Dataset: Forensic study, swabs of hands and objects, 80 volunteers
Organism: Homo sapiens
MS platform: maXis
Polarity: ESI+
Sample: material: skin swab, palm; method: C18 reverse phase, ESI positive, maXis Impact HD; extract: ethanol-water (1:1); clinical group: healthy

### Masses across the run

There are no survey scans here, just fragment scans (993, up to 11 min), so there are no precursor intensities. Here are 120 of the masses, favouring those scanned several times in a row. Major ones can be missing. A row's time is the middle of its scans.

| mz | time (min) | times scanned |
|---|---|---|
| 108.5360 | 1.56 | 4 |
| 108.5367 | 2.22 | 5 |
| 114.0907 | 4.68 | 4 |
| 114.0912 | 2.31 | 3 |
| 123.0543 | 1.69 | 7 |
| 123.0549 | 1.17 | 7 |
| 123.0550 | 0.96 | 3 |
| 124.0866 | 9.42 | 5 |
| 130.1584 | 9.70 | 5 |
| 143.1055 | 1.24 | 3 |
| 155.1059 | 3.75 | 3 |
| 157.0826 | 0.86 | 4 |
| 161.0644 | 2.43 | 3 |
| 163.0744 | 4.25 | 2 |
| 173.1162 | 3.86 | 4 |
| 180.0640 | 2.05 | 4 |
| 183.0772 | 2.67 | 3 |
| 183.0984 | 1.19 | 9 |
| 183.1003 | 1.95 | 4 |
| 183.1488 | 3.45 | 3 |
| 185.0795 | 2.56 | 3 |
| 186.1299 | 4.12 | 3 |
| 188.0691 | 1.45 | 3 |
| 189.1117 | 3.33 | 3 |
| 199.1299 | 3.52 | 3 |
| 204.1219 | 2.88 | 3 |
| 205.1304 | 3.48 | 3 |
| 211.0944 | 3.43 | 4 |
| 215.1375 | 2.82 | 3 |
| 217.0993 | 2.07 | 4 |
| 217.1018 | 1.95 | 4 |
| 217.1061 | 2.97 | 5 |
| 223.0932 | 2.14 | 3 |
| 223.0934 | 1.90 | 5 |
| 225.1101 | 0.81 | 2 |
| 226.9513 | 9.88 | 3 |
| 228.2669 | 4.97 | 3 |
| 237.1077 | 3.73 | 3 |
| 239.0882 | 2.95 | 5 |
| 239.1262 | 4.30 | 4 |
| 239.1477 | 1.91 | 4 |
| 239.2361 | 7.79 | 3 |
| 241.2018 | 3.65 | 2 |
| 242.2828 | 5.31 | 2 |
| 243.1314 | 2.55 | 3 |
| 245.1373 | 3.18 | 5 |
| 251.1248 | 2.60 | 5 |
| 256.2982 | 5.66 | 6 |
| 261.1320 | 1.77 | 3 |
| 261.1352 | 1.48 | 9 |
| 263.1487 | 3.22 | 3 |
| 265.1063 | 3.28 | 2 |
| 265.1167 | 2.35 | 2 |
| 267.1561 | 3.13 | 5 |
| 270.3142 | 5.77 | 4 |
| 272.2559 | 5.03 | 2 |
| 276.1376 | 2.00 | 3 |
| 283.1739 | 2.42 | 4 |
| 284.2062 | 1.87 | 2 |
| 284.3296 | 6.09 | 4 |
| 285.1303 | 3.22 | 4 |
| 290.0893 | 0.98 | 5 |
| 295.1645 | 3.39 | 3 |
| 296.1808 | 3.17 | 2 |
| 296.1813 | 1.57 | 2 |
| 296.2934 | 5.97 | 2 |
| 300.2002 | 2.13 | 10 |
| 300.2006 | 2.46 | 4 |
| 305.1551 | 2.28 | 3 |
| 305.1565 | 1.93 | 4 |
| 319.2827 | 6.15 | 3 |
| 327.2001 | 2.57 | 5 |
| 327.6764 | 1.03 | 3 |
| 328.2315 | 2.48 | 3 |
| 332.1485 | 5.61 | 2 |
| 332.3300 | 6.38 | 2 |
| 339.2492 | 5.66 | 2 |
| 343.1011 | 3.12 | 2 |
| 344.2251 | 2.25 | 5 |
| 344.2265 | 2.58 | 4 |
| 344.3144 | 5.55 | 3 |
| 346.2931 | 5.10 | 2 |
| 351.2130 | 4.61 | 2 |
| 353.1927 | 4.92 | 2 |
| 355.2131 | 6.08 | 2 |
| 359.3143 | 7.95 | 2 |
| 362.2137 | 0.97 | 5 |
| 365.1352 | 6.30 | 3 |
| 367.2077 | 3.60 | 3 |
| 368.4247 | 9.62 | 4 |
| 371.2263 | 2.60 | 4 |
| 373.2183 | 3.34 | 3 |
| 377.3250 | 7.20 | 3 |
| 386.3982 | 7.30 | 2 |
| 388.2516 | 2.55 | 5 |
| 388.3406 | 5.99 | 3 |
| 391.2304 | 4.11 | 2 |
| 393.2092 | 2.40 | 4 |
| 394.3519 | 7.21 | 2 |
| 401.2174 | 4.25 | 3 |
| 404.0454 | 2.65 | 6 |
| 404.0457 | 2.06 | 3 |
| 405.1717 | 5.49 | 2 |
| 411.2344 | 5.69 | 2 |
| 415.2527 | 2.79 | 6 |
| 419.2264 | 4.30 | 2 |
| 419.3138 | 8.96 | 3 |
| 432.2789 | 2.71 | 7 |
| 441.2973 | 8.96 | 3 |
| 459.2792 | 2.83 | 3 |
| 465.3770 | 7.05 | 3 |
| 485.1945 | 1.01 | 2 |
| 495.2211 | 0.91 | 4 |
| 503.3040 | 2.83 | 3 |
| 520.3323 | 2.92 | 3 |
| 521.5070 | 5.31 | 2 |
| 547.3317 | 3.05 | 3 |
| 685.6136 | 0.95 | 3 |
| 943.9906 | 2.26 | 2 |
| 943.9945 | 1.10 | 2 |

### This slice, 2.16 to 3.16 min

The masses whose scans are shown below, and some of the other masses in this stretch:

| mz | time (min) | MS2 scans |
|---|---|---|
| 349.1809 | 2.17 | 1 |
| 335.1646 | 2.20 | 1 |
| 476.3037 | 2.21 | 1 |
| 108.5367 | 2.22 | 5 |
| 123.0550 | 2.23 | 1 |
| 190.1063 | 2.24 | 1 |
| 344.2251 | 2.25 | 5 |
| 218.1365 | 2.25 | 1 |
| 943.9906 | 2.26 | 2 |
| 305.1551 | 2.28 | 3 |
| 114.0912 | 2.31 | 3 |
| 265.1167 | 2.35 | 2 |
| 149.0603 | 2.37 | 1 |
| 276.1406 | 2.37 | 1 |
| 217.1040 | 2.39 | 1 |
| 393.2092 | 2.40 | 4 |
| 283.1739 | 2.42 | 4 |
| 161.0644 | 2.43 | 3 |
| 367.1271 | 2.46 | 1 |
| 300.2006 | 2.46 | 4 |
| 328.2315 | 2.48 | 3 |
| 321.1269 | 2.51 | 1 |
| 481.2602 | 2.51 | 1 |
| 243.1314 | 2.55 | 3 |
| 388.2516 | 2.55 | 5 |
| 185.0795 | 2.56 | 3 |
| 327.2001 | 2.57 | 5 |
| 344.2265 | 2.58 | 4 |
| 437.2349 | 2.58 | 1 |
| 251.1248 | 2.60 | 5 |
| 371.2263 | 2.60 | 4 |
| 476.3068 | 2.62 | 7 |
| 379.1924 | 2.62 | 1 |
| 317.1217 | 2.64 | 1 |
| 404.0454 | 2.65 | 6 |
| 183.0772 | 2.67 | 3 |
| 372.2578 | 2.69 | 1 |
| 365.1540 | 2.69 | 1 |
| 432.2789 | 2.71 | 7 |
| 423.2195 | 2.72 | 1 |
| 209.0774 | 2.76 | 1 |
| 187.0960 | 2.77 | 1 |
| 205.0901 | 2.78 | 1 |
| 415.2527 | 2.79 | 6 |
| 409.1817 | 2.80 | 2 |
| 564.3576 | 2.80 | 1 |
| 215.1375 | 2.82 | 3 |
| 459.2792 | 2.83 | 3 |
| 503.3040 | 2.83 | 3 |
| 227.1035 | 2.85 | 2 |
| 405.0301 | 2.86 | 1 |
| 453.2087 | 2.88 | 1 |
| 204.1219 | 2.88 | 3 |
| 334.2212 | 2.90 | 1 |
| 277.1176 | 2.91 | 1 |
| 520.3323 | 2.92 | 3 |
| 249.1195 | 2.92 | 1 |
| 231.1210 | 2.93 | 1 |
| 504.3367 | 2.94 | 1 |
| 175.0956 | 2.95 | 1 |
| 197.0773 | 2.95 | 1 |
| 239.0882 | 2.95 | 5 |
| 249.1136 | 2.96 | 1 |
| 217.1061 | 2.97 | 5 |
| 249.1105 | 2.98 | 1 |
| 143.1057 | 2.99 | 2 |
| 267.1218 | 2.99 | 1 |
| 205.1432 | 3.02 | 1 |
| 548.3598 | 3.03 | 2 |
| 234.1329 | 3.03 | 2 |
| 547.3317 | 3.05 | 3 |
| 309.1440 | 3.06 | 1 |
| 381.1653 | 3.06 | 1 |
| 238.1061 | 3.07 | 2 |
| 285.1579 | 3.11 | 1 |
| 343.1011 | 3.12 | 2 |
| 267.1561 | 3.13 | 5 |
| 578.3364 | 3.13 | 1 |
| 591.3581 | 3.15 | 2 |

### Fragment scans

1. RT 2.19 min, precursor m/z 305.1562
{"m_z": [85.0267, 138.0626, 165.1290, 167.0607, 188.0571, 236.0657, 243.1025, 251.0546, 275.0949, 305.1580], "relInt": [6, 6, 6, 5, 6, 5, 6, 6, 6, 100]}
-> The ion is C12H26NaO7+. This ion alone may not settle the call.

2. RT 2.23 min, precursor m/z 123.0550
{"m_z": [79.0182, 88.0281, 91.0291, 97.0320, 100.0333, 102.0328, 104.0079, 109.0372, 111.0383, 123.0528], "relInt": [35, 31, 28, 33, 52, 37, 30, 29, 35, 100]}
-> Mass differences fit CH4O to 91.0291. Fragments with one fitting formula: 79.0182 C5H3O+.

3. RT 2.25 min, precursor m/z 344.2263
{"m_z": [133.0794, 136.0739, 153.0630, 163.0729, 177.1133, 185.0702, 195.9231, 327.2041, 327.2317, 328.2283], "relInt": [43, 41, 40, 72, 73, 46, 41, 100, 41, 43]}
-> The ion is C14H34NO8+. This scan alone may not settle the call. Some main peaks are unassigned, so the spectrum may be mixed.

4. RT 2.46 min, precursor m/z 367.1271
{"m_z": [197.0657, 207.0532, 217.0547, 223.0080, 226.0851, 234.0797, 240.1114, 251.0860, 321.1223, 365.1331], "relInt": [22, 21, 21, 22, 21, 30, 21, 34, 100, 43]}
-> Tentative composition C20H19N2O5+. Some main peaks are unassigned, so the spectrum may be mixed.

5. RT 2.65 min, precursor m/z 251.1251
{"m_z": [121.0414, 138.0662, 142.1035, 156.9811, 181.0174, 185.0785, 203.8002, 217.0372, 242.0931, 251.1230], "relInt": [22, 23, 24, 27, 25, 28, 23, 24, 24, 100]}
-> Tentative composition C12H20NaO4+. This scan alone may not settle the call. Some main peaks are unassigned, so the spectrum may be mixed.

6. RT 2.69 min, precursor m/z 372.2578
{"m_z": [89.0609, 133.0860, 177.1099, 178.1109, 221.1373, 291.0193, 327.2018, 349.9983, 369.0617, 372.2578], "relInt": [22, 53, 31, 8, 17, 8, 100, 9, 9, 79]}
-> Mass differences fit C2H7N to 327.2018. Fragments with one fitting formula: 133.0860 C6H13O3+. Possible markers: 133.0860 (polyethylene glycol unit).

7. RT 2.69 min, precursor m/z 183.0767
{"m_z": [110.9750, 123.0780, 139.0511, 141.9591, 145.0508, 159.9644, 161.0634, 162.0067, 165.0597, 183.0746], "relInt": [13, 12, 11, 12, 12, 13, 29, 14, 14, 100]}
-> No annotation.

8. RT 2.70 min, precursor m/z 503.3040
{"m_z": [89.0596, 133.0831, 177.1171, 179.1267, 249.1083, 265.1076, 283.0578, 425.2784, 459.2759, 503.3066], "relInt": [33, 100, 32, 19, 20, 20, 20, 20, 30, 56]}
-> The ion is C22H47O12+. Some main peaks are unassigned, so the spectrum may be mixed.

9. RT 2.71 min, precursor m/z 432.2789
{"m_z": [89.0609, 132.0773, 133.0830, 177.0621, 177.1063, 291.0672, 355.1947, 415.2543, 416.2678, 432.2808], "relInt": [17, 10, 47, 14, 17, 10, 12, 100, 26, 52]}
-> Tentative composition C18H42NO10+. This ion alone may not settle the call.
Peak formulas, by exact mass: m/z 432.2808 precursor | m/z 415.2543 C18H39O10+ loss of NH3 | m/z 355.1947 C15H31O9+

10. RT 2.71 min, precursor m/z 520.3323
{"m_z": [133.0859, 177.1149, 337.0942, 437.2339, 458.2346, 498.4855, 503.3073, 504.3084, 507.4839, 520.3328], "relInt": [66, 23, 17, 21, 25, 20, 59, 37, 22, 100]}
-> Tentative composition C22H50NO12+.

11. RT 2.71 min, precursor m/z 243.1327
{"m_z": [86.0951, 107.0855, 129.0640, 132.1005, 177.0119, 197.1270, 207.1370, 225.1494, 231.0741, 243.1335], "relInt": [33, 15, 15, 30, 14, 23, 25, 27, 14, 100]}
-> Ion C11H19N2O4+, likely [M+H]+ of C11H18N2O4; structure open.

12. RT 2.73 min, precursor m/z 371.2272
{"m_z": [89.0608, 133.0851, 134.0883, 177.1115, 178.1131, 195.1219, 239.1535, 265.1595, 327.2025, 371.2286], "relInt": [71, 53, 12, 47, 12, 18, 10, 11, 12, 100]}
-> The ion is C16H35O9+.

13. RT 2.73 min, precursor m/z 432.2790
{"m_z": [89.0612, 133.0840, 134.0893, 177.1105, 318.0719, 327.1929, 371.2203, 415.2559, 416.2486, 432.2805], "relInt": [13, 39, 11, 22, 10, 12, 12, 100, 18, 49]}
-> Tentative composition C18H42NO10+. This ion alone may not settle the call.

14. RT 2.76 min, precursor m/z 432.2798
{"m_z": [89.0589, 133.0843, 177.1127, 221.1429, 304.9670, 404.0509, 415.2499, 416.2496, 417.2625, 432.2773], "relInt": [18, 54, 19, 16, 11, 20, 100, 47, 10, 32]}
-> Tentative composition C18H42NO10+. This spectrum alone may not be enough to confirm it.
Peak formulas, by exact mass: m/z 432.2773 precursor | m/z 416.2496 C17H38NO10+ loss of CH4 | m/z 415.2499 C18H39O10+ loss of NH3 | m/z 177.1127 C8H17O4+ | m/z 89.0589 C4H9O2+

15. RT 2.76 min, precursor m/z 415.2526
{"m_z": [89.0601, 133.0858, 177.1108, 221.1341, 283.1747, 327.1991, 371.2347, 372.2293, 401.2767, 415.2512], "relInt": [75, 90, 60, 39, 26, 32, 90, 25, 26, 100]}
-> The ion is C18H39O10+. Some main peaks are unassigned, so the spectrum may be mixed.

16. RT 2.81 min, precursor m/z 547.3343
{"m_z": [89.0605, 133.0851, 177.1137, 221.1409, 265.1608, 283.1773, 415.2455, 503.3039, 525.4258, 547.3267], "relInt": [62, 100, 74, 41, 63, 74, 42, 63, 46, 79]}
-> Tentative composition C24H51O13+. This scan alone may not settle the call. Some main peaks are unassigned, so the spectrum may be mixed.

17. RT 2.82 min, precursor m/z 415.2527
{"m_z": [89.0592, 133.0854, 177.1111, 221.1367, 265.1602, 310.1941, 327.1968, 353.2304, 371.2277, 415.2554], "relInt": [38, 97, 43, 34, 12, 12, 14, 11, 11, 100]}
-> Likely Nonaethylene glycol, OCCOCCOCCOCCOCCOCCOCCOCCOCCO (C18H38O10, [M+H]+).
Peak formulas, by exact mass: m/z 415.2554 precursor | m/z 371.2277 C16H35O9+ loss of C2H4O | m/z 221.1367 C10H21O5+ from *CCOCCOCCOCCOCCO | m/z 177.1111 C8H17O4+ from *CCOCCOCCOCCO | m/z 133.0854 C6H13O3+ from *CCOCCOCCO | m/z 89.0592 C4H9O2+ from *CCOCCO
Chance of each structure for C18H38O10 [M+H]+: Nonaethylene glycol, OCCOCCOCCOCCOCCOCCOCCOCCOCCO 83% | OCCOCCOCCOCC(COCCO)COCCOCCOCCO 5% | COCOCOCCCOCOCCCOCOCCCOCCOCCO 4% | none of these 8%

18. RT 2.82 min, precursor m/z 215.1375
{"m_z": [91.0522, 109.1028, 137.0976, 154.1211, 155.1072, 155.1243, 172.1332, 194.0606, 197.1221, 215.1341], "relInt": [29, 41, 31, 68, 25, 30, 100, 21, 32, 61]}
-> No confident match or formula.

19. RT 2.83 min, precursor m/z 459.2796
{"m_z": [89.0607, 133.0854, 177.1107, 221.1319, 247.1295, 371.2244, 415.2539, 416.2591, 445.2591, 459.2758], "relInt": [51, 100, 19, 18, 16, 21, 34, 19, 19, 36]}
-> Likely decaethylene glycol, OCCOCCOCCOCCOCCOCCOCCOCCOCCOCCO (C20H42O11, [M+H]+).

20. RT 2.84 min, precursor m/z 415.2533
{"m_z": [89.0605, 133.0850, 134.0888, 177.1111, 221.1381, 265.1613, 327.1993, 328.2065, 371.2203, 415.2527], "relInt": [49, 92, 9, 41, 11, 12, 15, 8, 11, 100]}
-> Likely Nonaethylene glycol, OCCOCCOCCOCCOCCOCCOCCOCCOCCO (C18H38O10, [M+H]+). This scan alone may not settle the call.
Peak formulas, by exact mass: m/z 415.2527 precursor | m/z 327.1993 C14H31O8+ from *OCCOCCOCCOCCOCCOCCOCCO | m/z 221.1381 C10H21O5+ from *CCOCCOCCOCCOCCO | m/z 177.1111 C8H17O4+ from *CCOCCOCCOCCO | m/z 133.0850 C6H13O3+ from *CCOCCOCCO | m/z 89.0605 C4H9O2+ from *CCOCCO
Chance of each structure for C18H38O10 [M+H]+: Nonaethylene glycol, OCCOCCOCCOCCOCCOCCOCCOCCOCCO 77% | OCCOCCOCCOCC(COCCO)COCCOCCOCCO 4% | COCOCOCCCOCOCCCOCOCCCOCCOCCO 4% | none of these 15%

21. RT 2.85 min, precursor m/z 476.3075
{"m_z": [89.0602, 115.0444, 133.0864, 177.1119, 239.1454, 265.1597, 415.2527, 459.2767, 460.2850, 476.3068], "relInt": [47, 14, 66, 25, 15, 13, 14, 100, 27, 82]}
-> Likely decaethylene glycol, OCCOCCOCCOCCOCCOCCOCCOCCOCCOCCO (C20H42O11, [M+NH4]+).
Peak formulas, by exact mass: m/z 476.3068 precursor | m/z 459.2767 C20H43O11+ loss of NH3 | m/z 415.2527 C18H39O10+ from *OCCOCCOCCOCCOCCOCCOCCOCCOCCO | m/z 177.1119 C8H17O4+ from *CCOCCOCCOCCO | m/z 133.0864 C6H13O3+ from *CCOCCOCCO | m/z 89.0602 C4H9O2+ from *CCOCCO
Chance of each structure for C20H42O11 [M+NH4]+: decaethylene glycol, OCCOCCOCCOCCOCCOCCOCCOCCOCCOCCO 83% | none of these 17%

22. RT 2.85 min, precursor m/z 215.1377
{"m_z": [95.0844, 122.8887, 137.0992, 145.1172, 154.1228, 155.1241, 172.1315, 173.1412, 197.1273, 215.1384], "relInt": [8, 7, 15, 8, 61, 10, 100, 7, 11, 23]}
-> Ion C10H19N2O3+, likely [M+H]+ of C10H18N2O3; structure open.
Peak formulas, by exact mass: m/z 215.1384 precursor | m/z 197.1273 C10H17N2O2+ loss of H2O | m/z 172.1315 C9H18NO2+ loss of HNCO | m/z 154.1228 C9H16NO+ loss of CH3NO2 | m/z 95.0844 C7H11+ loss of C3H8N2O3
Chance of each structure for C10H18N2O3 [M+H]+: Dethiobiotin, CC1NC(=O)NC1CCCCCC(=O)O 25% | none of these 75%

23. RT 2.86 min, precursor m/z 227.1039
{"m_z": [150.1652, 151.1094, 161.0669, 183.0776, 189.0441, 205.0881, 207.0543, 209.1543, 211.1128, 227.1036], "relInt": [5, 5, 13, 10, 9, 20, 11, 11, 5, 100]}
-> No confident match or formula.

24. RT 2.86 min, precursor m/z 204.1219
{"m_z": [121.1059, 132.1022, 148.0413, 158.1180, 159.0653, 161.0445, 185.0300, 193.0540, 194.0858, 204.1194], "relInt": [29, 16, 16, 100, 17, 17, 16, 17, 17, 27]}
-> The ion is C9H18NO4+. Some main peaks are unassigned, so the spectrum may be mixed.

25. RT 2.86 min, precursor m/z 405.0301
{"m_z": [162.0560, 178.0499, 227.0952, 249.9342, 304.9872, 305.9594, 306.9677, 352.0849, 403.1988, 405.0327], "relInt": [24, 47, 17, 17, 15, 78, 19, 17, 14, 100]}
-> Ranked ion formulas (unconfirmed): C11H15N2NaO11P+, score 0.52. The first would be C11H15N2O11P as [M+Na]+. Under C11H15N2NaO11P+: assigned ions: 305.9594 C6H6NNaO10P+, 249.9342 C3H2NNaO9P+, 178.0499 C9H8NO3+.

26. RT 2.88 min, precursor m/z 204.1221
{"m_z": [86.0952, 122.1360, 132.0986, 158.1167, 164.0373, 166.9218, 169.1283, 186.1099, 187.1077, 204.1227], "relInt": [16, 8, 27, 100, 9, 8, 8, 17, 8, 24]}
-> The ion is C9H18NO4+. This scan alone may not settle the call.
Peak formulas, by exact mass: m/z 204.1227 precursor | m/z 158.1167 C8H16NO2+ loss of CH2O2 | m/z 86.0952 C5H12N+ loss of C4H6O4

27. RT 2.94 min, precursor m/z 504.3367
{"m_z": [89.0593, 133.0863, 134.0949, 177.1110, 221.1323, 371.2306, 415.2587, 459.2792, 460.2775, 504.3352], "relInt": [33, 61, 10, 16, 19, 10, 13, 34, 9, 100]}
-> Tentative composition C22H50NO11+. This spectrum alone may not be enough to confirm it.
Peak formulas, by exact mass: m/z 504.3352 precursor | m/z 459.2792 C20H43O11+ loss of C2H7N | m/z 371.2306 C19H33NO6+• | m/z 221.1323 C17H17+ | m/z 177.1110 C8H17O4+ | m/z 133.0863 C6H13O3+ | m/z 89.0593 C4H9O2+

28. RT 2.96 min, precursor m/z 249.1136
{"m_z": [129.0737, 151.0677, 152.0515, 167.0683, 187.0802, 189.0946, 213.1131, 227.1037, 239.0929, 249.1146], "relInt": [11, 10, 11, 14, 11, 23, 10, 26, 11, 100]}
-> Not annotated.

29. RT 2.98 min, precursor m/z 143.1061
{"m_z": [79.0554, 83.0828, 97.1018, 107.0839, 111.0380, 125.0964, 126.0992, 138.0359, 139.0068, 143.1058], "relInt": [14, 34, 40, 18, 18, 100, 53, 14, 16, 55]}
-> The ion is C8H15O2+. This scan alone may not settle the call.

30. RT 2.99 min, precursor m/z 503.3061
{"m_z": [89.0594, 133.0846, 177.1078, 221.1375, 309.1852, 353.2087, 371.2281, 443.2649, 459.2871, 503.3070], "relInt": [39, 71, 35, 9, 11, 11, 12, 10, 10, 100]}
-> Likely undecaethylene glycol, OCCOCCOCCOCCOCCOCCOCCOCCOCCOCCOCCO (C22H46O12, [M+H]+).

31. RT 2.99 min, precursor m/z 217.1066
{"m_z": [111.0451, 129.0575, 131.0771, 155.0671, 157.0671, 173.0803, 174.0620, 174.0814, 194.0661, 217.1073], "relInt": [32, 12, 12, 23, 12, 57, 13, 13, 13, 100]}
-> Tentative composition C10H17O5+.

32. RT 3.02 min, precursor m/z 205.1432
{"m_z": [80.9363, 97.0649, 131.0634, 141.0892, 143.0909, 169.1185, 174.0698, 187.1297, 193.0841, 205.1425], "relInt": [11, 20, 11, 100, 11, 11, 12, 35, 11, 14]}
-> Ion C10H21O4+, likely [M+H]+ of C10H20O4; structure open. Some main peaks are unassigned, so the spectrum may be mixed.

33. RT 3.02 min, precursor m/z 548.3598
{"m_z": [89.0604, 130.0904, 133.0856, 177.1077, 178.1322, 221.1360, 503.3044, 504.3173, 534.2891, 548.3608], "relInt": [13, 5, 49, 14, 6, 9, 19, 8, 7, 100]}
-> Mass differences fit C2H7N to 503.3044. Fragments with one fitting formula: 89.0604 C4H9O2+. Possible markers: 89.0604 (polyethylene glycol unit).

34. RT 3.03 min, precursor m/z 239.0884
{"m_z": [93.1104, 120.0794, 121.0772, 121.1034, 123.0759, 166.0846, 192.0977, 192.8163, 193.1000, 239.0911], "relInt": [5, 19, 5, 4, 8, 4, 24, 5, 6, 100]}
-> Unassigned.

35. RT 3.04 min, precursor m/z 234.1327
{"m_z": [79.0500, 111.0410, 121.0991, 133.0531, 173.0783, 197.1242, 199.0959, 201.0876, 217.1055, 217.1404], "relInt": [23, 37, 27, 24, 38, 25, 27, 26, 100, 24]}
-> The ion is C10H20NO5+. This scan alone may not settle the call. Some main peaks are unassigned, so the spectrum may be mixed.

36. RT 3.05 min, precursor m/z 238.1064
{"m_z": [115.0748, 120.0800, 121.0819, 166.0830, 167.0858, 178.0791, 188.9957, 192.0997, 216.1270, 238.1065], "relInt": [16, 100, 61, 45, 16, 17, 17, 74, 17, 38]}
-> Ion C12H16NO4+, likely [M+H]+ of C12H15NO4; structure open. Some main peaks are unassigned, so the spectrum may be mixed.

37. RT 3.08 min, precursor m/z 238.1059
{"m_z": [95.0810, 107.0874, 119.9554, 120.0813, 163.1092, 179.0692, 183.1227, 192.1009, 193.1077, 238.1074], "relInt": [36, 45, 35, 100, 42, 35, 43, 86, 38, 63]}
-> Ion C12H16NO4+, likely [M+H]+ of C12H15NO4; structure open. Some main peaks are unassigned, so the spectrum may be mixed.

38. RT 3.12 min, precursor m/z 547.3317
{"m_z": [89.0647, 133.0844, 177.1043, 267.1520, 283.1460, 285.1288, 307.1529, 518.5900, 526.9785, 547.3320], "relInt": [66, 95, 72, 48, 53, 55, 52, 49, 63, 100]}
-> Tentative composition C24H51O13+. This scan alone may not settle the call. Some main peaks are unassigned, so the spectrum may be mixed.

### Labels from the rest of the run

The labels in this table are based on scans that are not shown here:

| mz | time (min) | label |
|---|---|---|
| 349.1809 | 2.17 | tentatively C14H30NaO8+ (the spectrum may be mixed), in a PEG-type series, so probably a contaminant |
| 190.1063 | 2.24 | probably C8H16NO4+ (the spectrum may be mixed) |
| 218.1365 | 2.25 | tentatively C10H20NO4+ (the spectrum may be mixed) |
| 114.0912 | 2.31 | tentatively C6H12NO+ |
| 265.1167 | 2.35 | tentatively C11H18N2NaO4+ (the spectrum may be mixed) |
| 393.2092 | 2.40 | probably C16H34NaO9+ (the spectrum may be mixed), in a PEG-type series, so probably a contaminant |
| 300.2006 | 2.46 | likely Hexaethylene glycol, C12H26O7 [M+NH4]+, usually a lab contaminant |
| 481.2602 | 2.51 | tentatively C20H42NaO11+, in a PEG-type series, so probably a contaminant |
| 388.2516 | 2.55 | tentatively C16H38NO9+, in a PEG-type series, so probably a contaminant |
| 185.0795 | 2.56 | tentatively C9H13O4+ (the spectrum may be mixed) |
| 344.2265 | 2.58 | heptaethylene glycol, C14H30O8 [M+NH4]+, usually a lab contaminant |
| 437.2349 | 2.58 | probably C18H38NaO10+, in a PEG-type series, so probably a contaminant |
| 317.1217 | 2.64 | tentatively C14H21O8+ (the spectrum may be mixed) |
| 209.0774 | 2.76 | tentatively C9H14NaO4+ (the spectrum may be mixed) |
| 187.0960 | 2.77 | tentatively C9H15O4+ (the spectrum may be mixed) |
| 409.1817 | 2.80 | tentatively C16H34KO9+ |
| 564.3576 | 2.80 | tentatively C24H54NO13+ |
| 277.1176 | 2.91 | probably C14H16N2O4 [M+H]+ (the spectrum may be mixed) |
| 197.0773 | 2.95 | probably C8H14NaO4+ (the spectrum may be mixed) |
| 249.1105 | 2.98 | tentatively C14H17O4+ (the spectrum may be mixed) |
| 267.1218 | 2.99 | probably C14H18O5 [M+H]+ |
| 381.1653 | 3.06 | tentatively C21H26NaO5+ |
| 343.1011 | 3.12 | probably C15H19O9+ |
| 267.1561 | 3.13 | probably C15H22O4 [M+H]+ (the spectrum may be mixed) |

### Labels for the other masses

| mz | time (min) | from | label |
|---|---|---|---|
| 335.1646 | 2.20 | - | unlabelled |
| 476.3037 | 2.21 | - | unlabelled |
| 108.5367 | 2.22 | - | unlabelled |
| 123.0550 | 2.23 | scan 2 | unlabelled |
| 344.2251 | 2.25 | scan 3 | probably C14H34NO8+ (the spectrum may be mixed), in a PEG-type series, so probably a contaminant |
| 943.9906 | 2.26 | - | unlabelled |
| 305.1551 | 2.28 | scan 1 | probably C12H26NaO7+, in a PEG-type series, so probably a contaminant |
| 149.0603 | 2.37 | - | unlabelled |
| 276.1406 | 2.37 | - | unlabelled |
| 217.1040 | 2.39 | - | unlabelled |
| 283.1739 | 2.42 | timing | probably [M+H]+ of the molecule that gives 300.2006 (likely Hexaethylene glycol), usually a lab contaminant |
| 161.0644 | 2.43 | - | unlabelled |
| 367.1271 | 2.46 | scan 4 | tentatively C20H19N2O5+ (the spectrum may be mixed) |
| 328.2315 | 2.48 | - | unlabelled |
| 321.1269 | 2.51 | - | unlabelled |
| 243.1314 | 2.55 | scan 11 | probably C11H18N2O4 [M+H]+ |
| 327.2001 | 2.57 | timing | probably [M+H]+ of the molecule that gives 344.2265 (heptaethylene glycol), usually a lab contaminant |
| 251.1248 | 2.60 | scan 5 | tentatively C12H20NaO4+ (the spectrum may be mixed) |
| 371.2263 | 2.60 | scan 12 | probably C16H35O9+, in a PEG-type series, so probably a contaminant |
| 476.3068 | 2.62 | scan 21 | likely decaethylene glycol, C20H42O11 [M+NH4]+, usually a lab contaminant |
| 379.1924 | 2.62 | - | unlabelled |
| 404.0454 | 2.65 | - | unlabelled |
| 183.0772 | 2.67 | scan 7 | unlabelled |
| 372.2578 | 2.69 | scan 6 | unlabelled |
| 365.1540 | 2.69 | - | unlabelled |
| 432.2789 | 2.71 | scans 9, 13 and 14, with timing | probably [M+NH4]+ of the molecule that gives 415.2527 (likely Nonaethylene glycol), usually a lab contaminant |
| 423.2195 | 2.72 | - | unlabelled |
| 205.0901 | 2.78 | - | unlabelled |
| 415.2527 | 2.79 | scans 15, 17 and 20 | likely Nonaethylene glycol, C18H38O10 [M+H]+, usually a lab contaminant |
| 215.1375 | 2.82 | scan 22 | probably C10H18N2O3 [M+H]+ |
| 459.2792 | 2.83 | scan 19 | likely decaethylene glycol, C20H42O11 [M+H]+, usually a lab contaminant |
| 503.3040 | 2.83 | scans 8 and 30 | likely undecaethylene glycol, C22H46O12 [M+H]+, usually a lab contaminant |
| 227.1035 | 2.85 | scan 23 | unlabelled |
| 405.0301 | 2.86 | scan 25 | unlabelled |
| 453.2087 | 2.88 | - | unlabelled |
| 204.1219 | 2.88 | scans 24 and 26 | probably C9H18NO4+ (the spectrum may be mixed) |
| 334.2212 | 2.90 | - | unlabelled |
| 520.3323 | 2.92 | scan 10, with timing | probably [M+NH4]+ of the molecule that gives 503.3040 (likely undecaethylene glycol), usually a lab contaminant |
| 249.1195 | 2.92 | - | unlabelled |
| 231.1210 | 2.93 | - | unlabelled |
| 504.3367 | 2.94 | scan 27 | tentatively C22H50NO11+ |
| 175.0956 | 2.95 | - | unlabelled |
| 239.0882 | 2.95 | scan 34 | unlabelled |
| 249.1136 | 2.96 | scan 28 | unlabelled |
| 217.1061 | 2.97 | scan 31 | tentatively C10H17O5+ |
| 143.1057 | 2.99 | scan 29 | probably C8H15O2+ |
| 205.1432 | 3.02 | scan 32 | probably C10H20O4 [M+H]+ (the spectrum may be mixed) |
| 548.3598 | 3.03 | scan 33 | unlabelled |
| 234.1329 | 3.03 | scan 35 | probably C10H20NO5+ (the spectrum may be mixed) |
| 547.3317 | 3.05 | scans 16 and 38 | tentatively C24H51O13+ (the spectrum may be mixed), in a PEG-type series, so probably a contaminant |
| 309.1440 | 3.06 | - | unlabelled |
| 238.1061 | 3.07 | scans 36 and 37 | probably C12H15NO4 [M+H]+ (the spectrum may be mixed) |
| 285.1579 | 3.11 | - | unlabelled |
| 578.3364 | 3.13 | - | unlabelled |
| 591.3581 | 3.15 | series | likely a PEG-type polymer or detergent, in a series 44.026 Da apart in neutral mass |

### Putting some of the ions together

- At 2.46 min, 2 masses probably come from one molecule, likely Hexaethylene glycol (C12H26O7), usually a lab contaminant: 300.2006 [M+NH4]+ and 283.1739 [M+H]+.
- At 2.58 min, 2 masses probably come from one molecule, heptaethylene glycol (C14H30O8), usually a lab contaminant: 344.2265 [M+NH4]+ and 327.2001 [M+H]+.
- At 2.79 min, 2 masses probably come from one molecule, likely Nonaethylene glycol (C18H38O10), usually a lab contaminant: 415.2527 [M+H]+ and 432.2789 [M+NH4]+.
- At 2.83 min, 2 masses probably come from one molecule, likely undecaethylene glycol (C22H46O12), usually a lab contaminant: 503.3040 [M+H]+ and 520.3323 [M+NH4]+.